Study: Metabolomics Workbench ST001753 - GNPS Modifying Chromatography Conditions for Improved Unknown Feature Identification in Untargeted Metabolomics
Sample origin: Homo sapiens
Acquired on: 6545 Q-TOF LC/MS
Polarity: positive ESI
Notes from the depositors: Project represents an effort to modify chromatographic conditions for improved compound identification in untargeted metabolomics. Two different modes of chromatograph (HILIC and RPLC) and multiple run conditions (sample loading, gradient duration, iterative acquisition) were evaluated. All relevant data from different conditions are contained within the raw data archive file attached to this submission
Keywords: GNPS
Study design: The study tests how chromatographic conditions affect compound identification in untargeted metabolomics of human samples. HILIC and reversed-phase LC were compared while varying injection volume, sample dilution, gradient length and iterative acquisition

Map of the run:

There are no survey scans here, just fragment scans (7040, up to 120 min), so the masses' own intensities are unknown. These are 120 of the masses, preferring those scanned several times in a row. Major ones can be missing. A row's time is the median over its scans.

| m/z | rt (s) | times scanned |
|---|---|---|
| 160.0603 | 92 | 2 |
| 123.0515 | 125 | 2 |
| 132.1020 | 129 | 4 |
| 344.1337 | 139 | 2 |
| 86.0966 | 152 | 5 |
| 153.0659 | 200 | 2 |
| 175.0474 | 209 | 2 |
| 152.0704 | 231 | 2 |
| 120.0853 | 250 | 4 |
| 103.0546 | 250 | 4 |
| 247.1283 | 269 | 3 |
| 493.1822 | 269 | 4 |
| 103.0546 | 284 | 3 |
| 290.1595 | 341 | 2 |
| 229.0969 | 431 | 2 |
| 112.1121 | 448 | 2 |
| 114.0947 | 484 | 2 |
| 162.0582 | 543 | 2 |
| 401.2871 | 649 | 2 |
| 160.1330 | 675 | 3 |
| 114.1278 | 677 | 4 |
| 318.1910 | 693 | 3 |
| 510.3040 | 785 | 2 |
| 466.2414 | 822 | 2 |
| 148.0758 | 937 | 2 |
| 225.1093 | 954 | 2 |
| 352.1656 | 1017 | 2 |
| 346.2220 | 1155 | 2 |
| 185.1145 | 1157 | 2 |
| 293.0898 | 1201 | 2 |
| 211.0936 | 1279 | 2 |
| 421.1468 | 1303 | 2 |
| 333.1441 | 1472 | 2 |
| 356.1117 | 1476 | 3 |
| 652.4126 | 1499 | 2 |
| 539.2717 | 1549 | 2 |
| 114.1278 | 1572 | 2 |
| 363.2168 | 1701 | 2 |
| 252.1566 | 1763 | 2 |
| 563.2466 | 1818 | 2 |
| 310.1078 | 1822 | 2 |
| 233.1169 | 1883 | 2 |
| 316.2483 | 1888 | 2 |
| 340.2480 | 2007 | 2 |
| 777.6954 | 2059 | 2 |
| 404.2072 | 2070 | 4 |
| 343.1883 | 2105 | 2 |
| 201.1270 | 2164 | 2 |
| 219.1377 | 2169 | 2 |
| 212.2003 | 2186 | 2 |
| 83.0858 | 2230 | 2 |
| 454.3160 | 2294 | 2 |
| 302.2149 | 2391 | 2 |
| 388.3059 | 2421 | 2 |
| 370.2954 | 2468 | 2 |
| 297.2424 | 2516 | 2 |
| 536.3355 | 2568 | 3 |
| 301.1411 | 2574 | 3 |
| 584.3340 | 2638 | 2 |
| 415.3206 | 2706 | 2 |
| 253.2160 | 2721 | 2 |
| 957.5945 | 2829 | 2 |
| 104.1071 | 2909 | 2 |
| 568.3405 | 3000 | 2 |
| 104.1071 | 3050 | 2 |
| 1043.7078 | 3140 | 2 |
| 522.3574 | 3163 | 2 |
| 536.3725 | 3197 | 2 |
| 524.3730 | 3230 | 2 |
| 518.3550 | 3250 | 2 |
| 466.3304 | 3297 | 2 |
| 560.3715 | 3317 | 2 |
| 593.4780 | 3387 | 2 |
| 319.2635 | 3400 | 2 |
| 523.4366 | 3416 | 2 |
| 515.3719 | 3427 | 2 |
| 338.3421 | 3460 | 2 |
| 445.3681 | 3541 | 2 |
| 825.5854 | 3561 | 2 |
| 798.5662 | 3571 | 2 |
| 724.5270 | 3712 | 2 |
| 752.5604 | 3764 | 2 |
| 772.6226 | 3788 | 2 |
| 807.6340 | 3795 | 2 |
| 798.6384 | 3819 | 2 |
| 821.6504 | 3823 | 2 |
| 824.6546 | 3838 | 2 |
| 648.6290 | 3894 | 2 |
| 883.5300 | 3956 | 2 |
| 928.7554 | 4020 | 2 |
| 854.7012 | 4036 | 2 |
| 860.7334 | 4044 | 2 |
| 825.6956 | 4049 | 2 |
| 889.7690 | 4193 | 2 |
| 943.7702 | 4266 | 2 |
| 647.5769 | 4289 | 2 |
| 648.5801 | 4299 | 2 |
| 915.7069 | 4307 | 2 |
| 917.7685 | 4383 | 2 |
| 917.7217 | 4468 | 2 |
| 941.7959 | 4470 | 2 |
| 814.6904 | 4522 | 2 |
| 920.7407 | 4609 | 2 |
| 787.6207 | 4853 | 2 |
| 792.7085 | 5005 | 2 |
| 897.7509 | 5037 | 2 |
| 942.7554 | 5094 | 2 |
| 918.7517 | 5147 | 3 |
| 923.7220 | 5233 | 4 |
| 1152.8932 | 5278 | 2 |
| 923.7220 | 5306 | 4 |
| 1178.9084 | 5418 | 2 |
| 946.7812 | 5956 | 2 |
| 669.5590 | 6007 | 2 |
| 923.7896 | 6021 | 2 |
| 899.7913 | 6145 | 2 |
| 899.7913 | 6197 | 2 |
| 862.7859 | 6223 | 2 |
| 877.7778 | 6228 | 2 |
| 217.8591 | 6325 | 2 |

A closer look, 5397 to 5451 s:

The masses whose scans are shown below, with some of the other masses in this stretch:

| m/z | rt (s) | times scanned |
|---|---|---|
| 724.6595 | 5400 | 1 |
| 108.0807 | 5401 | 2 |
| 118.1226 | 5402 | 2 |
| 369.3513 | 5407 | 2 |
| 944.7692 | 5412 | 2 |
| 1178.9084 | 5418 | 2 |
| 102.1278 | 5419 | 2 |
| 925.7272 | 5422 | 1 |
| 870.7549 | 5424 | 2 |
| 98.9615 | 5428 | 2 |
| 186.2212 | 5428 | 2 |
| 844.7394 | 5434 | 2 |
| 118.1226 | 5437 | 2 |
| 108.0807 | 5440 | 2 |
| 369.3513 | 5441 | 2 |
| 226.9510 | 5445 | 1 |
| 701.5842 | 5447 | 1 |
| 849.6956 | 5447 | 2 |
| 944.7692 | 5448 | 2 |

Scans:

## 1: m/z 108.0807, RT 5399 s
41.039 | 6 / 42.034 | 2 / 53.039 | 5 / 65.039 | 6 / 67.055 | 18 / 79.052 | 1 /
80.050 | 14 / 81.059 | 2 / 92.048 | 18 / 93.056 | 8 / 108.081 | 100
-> [M+H]+ of 2,6-Dimethylpyridine (C7H9N); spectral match. Cc1cccc(C)n1.
Annotated peaks: m/z 41.039 C3H5+ (C4H5N lost); m/z 42.034 C2H4N+ (C5H6 lost); m/z 65.039 C5H5+ (C2H5N lost); m/z 67.055 C5H7+ (C2H3N lost); m/z 80.050 C5H6N+ (C2H4 lost); m/z 92.048 C6H6N+ (CH4 lost); m/z 93.056 C6H7N+•; m/z 108.081 C7H10N+ precursor

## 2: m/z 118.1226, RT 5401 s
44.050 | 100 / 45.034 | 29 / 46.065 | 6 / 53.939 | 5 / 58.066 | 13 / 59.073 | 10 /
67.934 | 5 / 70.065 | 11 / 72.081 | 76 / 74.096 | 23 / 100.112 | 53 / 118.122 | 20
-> Putatively N,N-Diethylethanolamine (C6H15NO, [M+H]+): CCN(CC)CCO A positional isomer or stereoisomer could give the same spectrum.
Annotated peaks: m/z 44.050 C2H6N+ (C4H10O lost); m/z 45.034 C2H5O+ (C4H11N lost); m/z 46.065 C2H8N+ (C4H8O lost); m/z 58.066 C3H8N+ (C3H8O lost); m/z 70.065 C4H8N+; m/z 72.081 C4H10N+ (C2H6O lost); m/z 74.096 C4H12N+ (C2H4O lost); m/z 100.112 C6H14N+ (H2O lost); m/z 118.122 C6H16NO+ precursor

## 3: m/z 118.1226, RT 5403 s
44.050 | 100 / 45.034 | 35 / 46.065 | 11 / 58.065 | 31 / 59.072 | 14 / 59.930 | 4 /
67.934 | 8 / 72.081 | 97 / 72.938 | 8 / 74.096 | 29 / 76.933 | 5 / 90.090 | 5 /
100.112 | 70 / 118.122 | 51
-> Putatively N,N-Diethylethanolamine (C6H15NO, [M+H]+): CCN(CC)CCO.
Annotated peaks: m/z 44.050 C2H6N+ (C4H10O lost); m/z 45.034 C2H5O+ (C4H11N lost); m/z 46.065 C2H8N+ (C4H8O lost); m/z 58.065 C3H8N+ (C3H8O lost); m/z 72.081 C4H10N+ (C2H6O lost); m/z 74.096 C4H12N+ (C2H4O lost); m/z 100.112 C6H14N+ (H2O lost); m/z 118.122 C6H16NO+ precursor

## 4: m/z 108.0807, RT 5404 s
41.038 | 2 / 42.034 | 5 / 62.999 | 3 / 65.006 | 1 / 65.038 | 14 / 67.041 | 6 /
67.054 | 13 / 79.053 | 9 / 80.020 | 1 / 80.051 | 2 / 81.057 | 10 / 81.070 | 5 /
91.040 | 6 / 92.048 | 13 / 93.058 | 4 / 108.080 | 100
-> Ion formula probably C7H10N+. This spectrum alone may not be enough to confirm it. (p = 0.84).
Annotated peaks: m/z 41.038 C3H5+ (C4H5N lost); m/z 42.034 C2H4N+ (C5H6 lost); m/z 65.038 C5H5+ (C2H5N lost); m/z 67.054 C5H7+ (C2H3N lost); m/z 81.070 C6H9+ (HCN lost); m/z 92.048 C6H6N+ (CH4 lost); m/z 93.058 C6H7N+•; m/z 108.080 C7H10N+ precursor

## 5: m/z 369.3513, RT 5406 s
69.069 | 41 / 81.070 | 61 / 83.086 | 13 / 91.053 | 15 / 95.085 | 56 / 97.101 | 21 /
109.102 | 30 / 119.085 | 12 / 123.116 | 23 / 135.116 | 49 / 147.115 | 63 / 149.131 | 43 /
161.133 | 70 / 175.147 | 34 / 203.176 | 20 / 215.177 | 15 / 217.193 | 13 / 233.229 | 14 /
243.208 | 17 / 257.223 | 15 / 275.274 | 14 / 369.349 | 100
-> Ion formula C27H45+; adduct and structure open. (p = 1.00). Class: Steroids and steroid derivatives.
Annotated peaks: m/z 69.069 C5H9+; m/z 81.070 C6H9+; m/z 83.086 C6H11+; m/z 91.053 C7H7+; m/z 95.085 C7H11+; m/z 97.101 C7H13+; m/z 109.102 C8H13+; m/z 119.085 C9H11+; m/z 123.116 C9H15+; m/z 149.131 C11H17+; m/z 161.133 C12H17+; m/z 175.147 C13H19+ (C14H26 lost); m/z 275.274 C20H35+ (C7H10 lost); m/z 369.349 C27H45+ precursor
Structure candidates, most likely first: Cholestan-3-One, CC(C)CCCC(C)C1CCC2C3CCC4CC(=O)CCC4(C)C3CCC12C as [M+H-H2O]+: 0.18; 5-beta-cholestan-3-beta,6-beta-diol, CC(C)CCCC(C)C1CCC2C3CC(O)C4CC(O)CCC4(C)C3CCC12C as [M+H-2H2O]+: 0.07; 5beta-cholestane-3alpha,7alpha-diol, CC(C)CCCC(C)C1CCC2C3C(O)CC4CC(O)CCC4(C)C3CCC12C as [M+H-2H2O]+: 0.06; 5alpha-Hydroxycholesterol, CC(C)CCCC(C)C1CCC2C3CCC4(O)CC(O)CCC4(C)C3CCC12C as [M+H-2H2O]+: 0.06; CC(C)CCCC(C)C1CCC2C3CCC4CC(O)CC(O)C4(C)C3CCC12C as [M+H-2H2O]+: 0.05; other: 0.58

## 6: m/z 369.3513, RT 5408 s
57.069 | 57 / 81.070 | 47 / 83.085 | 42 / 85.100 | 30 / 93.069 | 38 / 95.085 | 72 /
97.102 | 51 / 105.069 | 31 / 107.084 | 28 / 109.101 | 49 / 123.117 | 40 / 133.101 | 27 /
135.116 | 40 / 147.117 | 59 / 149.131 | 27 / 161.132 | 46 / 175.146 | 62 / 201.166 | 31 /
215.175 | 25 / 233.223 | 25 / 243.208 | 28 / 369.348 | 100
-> By mass alone: 161.132 C12H17+, 147.117 C11H15+, 133.101 C10H13+, 123.117 C9H15+, 109.101 C8H13+, 97.102 C7H13+, 95.085 C7H11+, 83.085 C6H11+, 81.070 C6H9+, 57.069 C4H9+. No formula scored well. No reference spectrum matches.

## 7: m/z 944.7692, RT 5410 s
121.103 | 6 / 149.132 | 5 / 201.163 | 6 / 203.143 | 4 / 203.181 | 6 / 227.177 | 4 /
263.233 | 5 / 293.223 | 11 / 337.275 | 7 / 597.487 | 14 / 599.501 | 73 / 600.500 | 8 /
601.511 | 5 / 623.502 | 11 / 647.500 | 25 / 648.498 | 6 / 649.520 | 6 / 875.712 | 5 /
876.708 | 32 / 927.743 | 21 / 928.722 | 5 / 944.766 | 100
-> Ion formula C61H102NO6+; adduct and structure open. (p = 0.96). Class: Glycerolipids.
Annotated peaks: m/z 149.132 C11H17+; m/z 201.163 C15H21+; m/z 203.143 C14H19O+; m/z 337.275 C21H37O3+; m/z 597.487 C39H65O4+; m/z 599.501 C39H67O4+; m/z 623.502 C41H67O4+; m/z 647.500 C43H67O4+; m/z 648.498 C42H66NO4+; m/z 649.520 C43H69O4+; m/z 875.712 C57H95O6+ (C4H7N lost); m/z 876.708 C56H94NO6+ (C5H8 lost); m/z 927.743 C61H99O6+ (NH3 lost); m/z 944.766 C61H102NO6+ precursor

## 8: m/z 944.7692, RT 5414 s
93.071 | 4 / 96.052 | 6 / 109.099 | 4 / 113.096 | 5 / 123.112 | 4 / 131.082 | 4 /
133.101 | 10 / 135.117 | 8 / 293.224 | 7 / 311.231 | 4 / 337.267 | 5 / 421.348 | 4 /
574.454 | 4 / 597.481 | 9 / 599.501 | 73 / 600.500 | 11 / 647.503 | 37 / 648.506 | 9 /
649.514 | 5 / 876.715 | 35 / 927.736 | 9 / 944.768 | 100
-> Level 3: TG 58:10 | C61H98O6 | [M+NH4]+. Sum composition; the individual chains are not resolved.
Annotated peaks: m/z 93.071 C7H9+; m/z 113.096 C7H13O+; m/z 133.101 C10H13+; m/z 135.117 C10H15+; m/z 421.348 C30H45O+; m/z 599.501 C39H67O4+; m/z 600.500 C38H66NO4+; m/z 647.503 C43H67O4+; m/z 876.715 C57H96O6+•; m/z 944.768 C61H102NO6+ precursor

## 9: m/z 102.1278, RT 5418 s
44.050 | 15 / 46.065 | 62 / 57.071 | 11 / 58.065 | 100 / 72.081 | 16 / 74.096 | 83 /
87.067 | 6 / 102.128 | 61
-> [M+H]+ of C6H15N; a weak lead is Triethylamine, CCN(CC)CC or something close to it. (p = 0.50). Class: Organonitrogen compounds.
Annotated peaks: m/z 44.050 C2H6N+ (C4H10 lost); m/z 46.065 C2H8N+ (C4H8 lost); m/z 57.071 C4H9+ (C2H7N lost); m/z 58.065 C3H8N+ (C3H8 lost); m/z 72.081 C4H10N+ (C2H6 lost); m/z 74.096 C4H12N+ (C2H4 lost); m/z 102.128 C6H16N+ precursor
Structure candidates for C6H15N [M+H]+, most likely first: Triethylamine, CCN(CC)CC: 0.48; other: 0.52

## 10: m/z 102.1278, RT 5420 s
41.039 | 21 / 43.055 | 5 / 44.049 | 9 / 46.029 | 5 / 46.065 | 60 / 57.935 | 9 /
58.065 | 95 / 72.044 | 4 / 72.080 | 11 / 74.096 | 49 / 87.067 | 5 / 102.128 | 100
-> Likely formula C6H15N ([M+H]+, ion C6H16N+). (p = 0.97). Class: Organonitrogen compounds.
Annotated peaks: m/z 41.039 C3H5+; m/z 43.055 C3H7+ (C3H9N lost); m/z 44.049 C2H6N+ (C4H10 lost); m/z 46.065 C2H8N+ (C4H8 lost); m/z 58.065 C3H8N+ (C3H8 lost); m/z 72.080 C4H10N+ (C2H6 lost); m/z 74.096 C4H12N+ (C2H4 lost); m/z 102.128 C6H16N+ precursor
Structure candidates for C6H15N [M+H]+, most likely first: Triethylamine, CCN(CC)CC: 0.47; other: 0.53

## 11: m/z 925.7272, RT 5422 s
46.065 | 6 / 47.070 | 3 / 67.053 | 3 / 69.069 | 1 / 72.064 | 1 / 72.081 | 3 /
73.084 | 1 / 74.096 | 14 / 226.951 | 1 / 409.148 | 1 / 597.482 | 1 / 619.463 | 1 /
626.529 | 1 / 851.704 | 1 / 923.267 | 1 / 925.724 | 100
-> By mass alone: 74.096 C4H12N+, 72.081 C4H10N+, 46.065 C2H8N+. No formula scored well. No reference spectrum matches.

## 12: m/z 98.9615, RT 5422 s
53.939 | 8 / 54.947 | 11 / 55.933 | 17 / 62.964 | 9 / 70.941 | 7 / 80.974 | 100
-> Likely inorganic or metal-containing ion. (p = 0.80)

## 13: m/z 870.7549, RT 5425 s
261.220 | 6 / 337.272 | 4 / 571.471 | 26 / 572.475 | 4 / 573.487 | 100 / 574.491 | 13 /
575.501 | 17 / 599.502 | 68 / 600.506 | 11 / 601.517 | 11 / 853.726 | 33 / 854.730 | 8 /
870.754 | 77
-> Lipid: TG 52:5 (C55H96O6, [M+NH4]+).
Annotated peaks: m/z 261.220 C18H29O+; m/z 337.272 C21H37O3+; m/z 571.471 C37H63O4+; m/z 573.487 C37H65O4+; m/z 575.501 C37H67O4+; m/z 599.502 C39H67O4+; m/z 601.517 C39H69O4+; m/z 853.726 C55H97O6+ (NH3 lost); m/z 870.754 C55H100NO6+ precursor

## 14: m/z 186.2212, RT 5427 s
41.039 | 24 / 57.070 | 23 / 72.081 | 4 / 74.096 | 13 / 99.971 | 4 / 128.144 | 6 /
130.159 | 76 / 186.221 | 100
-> Ion formula C12H28N+; adduct and structure open. (p = 1.00). Class: Organonitrogen compounds.
Annotated peaks: m/z 41.039 C3H5+; m/z 57.070 C4H9+ (C8H19N lost); m/z 72.081 C4H10N+ (C8H18 lost); m/z 74.096 C4H12N+ (C8H16 lost); m/z 130.159 C8H20N+ (C4H8 lost); m/z 186.221 C12H28N+ precursor

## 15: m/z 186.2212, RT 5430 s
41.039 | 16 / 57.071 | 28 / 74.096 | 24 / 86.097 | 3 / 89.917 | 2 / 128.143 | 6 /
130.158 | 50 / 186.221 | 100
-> Ion formula C12H28N+; adduct and structure open. (p = 1.00). Class: Organonitrogen compounds.
Annotated peaks: m/z 41.039 C3H5+; m/z 57.071 C4H9+ (C8H19N lost); m/z 74.096 C4H12N+ (C8H16 lost); m/z 86.097 C5H12N+ (C7H16 lost); m/z 128.143 C8H18N+ (C4H10 lost); m/z 130.158 C8H20N+ (C4H8 lost); m/z 186.221 C12H28N+ precursor

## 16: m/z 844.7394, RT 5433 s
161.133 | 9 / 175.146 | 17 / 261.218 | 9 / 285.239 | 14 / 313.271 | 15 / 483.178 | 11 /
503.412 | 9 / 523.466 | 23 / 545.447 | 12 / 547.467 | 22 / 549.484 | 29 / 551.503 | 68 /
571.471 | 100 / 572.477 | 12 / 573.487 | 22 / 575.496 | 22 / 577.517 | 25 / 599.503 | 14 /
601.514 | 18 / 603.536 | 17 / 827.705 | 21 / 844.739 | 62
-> [M+NH4]+ of TG 50:4, C53H94O6 (rule-based lipid annotation). Sum composition; the individual chains are not resolved.
Annotated peaks: m/z 549.484 C35H65O4+; m/z 551.503 C35H67O4+; m/z 571.471 C37H63O4+; m/z 572.477 C37H64O4+•; m/z 573.487 C37H65O4+; m/z 577.517 C37H69O4+; m/z 599.503 C39H67O4+; m/z 844.739 C53H98NO6+ precursor

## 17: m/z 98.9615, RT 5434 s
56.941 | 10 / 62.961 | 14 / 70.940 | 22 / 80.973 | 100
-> Likely inorganic or metal-containing ion. (p = 0.80)

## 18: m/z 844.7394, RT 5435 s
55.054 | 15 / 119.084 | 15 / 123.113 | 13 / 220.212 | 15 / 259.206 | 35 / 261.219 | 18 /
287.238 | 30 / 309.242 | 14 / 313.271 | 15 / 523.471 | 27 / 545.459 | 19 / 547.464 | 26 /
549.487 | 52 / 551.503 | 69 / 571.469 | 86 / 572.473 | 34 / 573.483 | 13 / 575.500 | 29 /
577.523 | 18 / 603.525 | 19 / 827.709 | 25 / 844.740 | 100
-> Lipid: TG 50:4 (C53H94O6, [M+NH4]+).
Annotated peaks: m/z 55.054 C4H7+; m/z 259.206 C18H27O+; m/z 261.219 C18H29O+; m/z 309.242 C19H33O3+; m/z 523.471 C33H63O4+; m/z 549.487 C35H65O4+; m/z 551.503 C35H67O4+; m/z 571.469 C37H63O4+; m/z 575.500 C37H67O4+; m/z 827.709 C53H95O6+ (NH3 lost); m/z 844.740 C53H98NO6+ precursor

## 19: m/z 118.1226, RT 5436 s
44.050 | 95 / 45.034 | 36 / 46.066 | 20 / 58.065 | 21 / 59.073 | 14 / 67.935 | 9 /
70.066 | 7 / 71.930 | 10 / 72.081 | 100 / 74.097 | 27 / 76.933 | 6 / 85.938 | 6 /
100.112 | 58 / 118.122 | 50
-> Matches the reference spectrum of N,N-Diethylethanolamine. Formula C6H15NO, ion [M+H]+, structure CCN(CC)CCO.
Annotated peaks: m/z 44.050 C2H6N+ (C4H10O lost); m/z 45.034 C2H5O+ (C4H11N lost); m/z 46.066 C2H8N+ (C4H8O lost); m/z 58.065 C3H8N+ (C3H8O lost); m/z 70.066 C4H8N+; m/z 72.081 C4H10N+ (C2H6O lost); m/z 74.097 C4H12N+ (C2H4O lost); m/z 100.112 C6H14N+ (H2O lost); m/z 118.122 C6H16NO+ precursor

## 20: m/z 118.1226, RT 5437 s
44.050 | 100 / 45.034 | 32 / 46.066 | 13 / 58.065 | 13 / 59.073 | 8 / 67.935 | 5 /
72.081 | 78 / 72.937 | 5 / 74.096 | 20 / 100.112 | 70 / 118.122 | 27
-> C6H15NO, seen as [M+H]+. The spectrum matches N,N-Diethylethanolamine, C(C)N(CC)CCO (MSI level 2). Regioisomers cannot be ruled out by MS2.
Annotated peaks: m/z 44.050 C2H6N+ (C4H10O lost); m/z 45.034 C2H5O+ (C4H11N lost); m/z 58.065 C3H8N+ (C3H8O lost); m/z 72.081 C4H10N+ (C2H6O lost); m/z 74.096 C4H12N+ (C2H4O lost); m/z 100.112 C6H14N+ (H2O lost); m/z 118.122 C6H16NO+ precursor

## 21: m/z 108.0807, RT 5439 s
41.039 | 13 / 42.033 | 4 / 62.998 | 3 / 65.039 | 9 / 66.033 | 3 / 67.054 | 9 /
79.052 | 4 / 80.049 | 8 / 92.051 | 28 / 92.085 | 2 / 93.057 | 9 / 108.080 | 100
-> Level 2: 2,6-Dimethylpyridine | C7H9N | [M+H]+ | Cc1cccc(C)n1. Compound class: Organoheterocyclic compounds > Pyridines and derivatives.
Annotated peaks: m/z 41.039 C3H5+ (C4H5N lost); m/z 42.033 C2H4N+ (C5H6 lost); m/z 65.039 C5H5+ (C2H5N lost); m/z 67.054 C5H7+ (C2H3N lost); m/z 80.049 C5H6N+ (C2H4 lost); m/z 93.057 C6H7N+•; m/z 108.080 C7H10N+ precursor

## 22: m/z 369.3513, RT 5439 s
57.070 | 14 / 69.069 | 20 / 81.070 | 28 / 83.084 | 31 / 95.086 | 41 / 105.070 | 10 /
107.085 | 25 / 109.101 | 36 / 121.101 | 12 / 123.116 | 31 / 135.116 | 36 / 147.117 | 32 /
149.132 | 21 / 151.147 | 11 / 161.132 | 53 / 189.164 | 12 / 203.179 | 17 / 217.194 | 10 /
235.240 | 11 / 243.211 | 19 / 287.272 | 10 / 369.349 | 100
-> Ion formula C27H45+; adduct and structure open. (p = 1.00). Class: Steroids and steroid derivatives.
Annotated peaks: m/z 57.070 C4H9+; m/z 69.069 C5H9+; m/z 81.070 C6H9+; m/z 83.084 C6H11+; m/z 95.086 C7H11+; m/z 105.070 C8H9+; m/z 107.085 C8H11+; m/z 109.101 C8H13+; m/z 121.101 C9H13+; m/z 123.116 C9H15+; m/z 135.116 C10H15+; m/z 147.117 C11H15+; m/z 149.132 C11H17+; m/z 151.147 C11H19+; m/z 161.132 C12H17+; m/z 189.164 C14H21+ (C13H24 lost); m/z 203.179 C15H23+ (C12H22 lost); m/z 217.194 C16H25+ (C11H20 lost); m/z 243.211 C18H27+ (C9H18 lost); m/z 287.272 C21H35+ (C6H10 lost); m/z 369.349 C27H45+ precursor

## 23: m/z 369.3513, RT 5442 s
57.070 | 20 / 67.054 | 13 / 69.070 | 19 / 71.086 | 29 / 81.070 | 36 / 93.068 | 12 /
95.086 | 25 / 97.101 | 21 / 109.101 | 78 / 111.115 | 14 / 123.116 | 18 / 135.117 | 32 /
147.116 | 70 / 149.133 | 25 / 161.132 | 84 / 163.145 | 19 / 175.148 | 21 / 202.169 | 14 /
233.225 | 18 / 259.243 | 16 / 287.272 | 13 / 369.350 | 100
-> Ion formula C27H45+; adduct and structure open. (p = 1.00). Class: Steroids and steroid derivatives.
Annotated peaks: m/z 57.070 C4H9+; m/z 67.054 C5H7+; m/z 69.070 C5H9+; m/z 71.086 C5H11+; m/z 81.070 C6H9+; m/z 95.086 C7H11+; m/z 97.101 C7H13+; m/z 109.101 C8H13+; m/z 123.116 C9H15+; m/z 135.117 C10H15+; m/z 147.116 C11H15+; m/z 149.133 C11H17+; m/z 161.132 C12H17+; m/z 175.148 C13H19+ (C14H26 lost); m/z 287.272 C21H35+ (C6H10 lost); m/z 369.350 C27H45+ precursor

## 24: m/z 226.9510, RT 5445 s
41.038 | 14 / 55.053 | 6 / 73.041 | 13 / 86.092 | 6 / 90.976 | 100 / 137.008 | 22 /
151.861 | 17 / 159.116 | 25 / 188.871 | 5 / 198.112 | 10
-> No formula scored well. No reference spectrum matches.

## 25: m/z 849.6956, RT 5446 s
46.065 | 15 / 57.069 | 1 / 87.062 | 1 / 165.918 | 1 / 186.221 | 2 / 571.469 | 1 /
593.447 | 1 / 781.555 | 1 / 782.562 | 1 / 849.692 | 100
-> By mass alone: 57.069 C4H9+, 46.065 C2H8N+. No formula scored well. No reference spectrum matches.

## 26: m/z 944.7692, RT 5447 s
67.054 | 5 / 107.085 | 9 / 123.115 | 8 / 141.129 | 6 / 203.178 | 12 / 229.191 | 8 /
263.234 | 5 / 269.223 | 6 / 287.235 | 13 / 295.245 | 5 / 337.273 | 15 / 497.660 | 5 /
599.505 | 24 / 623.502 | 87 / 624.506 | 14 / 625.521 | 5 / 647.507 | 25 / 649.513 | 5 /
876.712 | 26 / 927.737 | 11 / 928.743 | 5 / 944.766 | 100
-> Ion formula C61H102NO6+; adduct and structure open. (p = 1.00). Class: Glycerolipids.
Annotated peaks: m/z 67.054 C5H7+; m/z 107.085 C8H11+; m/z 337.273 C21H37O3+; m/z 623.502 C41H67O4+; m/z 927.737 C61H99O6+ (NH3 lost); m/z 944.766 C61H102NO6+ precursor

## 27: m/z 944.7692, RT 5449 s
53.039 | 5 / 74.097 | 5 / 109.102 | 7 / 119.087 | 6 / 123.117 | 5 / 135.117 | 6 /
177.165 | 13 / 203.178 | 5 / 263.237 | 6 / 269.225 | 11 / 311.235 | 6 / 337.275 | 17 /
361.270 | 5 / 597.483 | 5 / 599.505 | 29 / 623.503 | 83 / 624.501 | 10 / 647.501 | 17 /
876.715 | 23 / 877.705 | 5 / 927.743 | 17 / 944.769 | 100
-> Ion formula C61H102NO6+; adduct and structure open. (p = 0.97). Class: Glycerolipids.
Annotated peaks: m/z 53.039 C4H5+; m/z 123.117 C9H15+; m/z 135.117 C10H15+; m/z 203.178 C15H23+; m/z 263.237 C18H31O+; m/z 269.225 C20H29+; m/z 311.235 C22H31O+; m/z 337.275 C21H37O3+; m/z 623.503 C41H67O4+; m/z 647.501 C43H67O4+; m/z 876.715 C57H96O6+•; m/z 877.705 C60H93O4+; m/z 927.743 C61H99O6+ (NH3 lost); m/z 944.769 C61H102NO6+ precursor

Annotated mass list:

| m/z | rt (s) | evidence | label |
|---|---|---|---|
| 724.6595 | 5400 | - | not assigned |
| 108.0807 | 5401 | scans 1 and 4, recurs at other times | putatively 2,6-Dimethylpyridine, C7H9N [M+H]+, usually a lab contaminant (perhaps background, or a peak's tail) |
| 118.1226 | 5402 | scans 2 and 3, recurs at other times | putatively N,N-Diethylethanolamine, C6H15NO [M+H]+, usually a lab contaminant (perhaps background, or a peak's tail) |
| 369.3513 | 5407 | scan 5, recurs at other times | C27H45+ (perhaps background, or a peak's tail) |
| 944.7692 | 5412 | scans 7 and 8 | TG 58:10, C61H98O6 [M+NH4]+ |
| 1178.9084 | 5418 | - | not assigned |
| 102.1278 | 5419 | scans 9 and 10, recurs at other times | tentatively Triethylamine or an isomer, C6H15N [M+H]+, usually a lab contaminant (perhaps background, or a peak's tail) |
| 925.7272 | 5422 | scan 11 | not assigned |
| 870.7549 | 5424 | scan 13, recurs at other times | TG 52:5, C55H96O6 [M+NH4]+ (perhaps background, or a peak's tail) |
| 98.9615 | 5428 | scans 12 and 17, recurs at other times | probably an inorganic or metal-containing ion (perhaps background, or a peak's tail) |
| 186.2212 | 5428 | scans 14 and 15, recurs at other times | C12H28N+ (perhaps background, or a peak's tail) |
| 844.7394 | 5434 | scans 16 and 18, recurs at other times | TG 50:4, C53H94O6 [M+NH4]+ (perhaps background, or a peak's tail) |
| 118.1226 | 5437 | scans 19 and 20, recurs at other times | putatively N,N-Diethylethanolamine, C6H15NO [M+H]+, usually a lab contaminant (perhaps background, or a peak's tail) |
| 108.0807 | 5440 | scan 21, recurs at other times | putatively 2,6-Dimethylpyridine, C7H9N [M+H]+, usually a lab contaminant (perhaps background, or a peak's tail) |
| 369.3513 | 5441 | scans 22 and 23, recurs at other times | C27H45+ (perhaps background, or a peak's tail) |
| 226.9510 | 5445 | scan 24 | not assigned |
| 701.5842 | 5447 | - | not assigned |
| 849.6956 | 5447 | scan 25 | not assigned |
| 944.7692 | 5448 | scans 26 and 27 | C61H102NO6+ |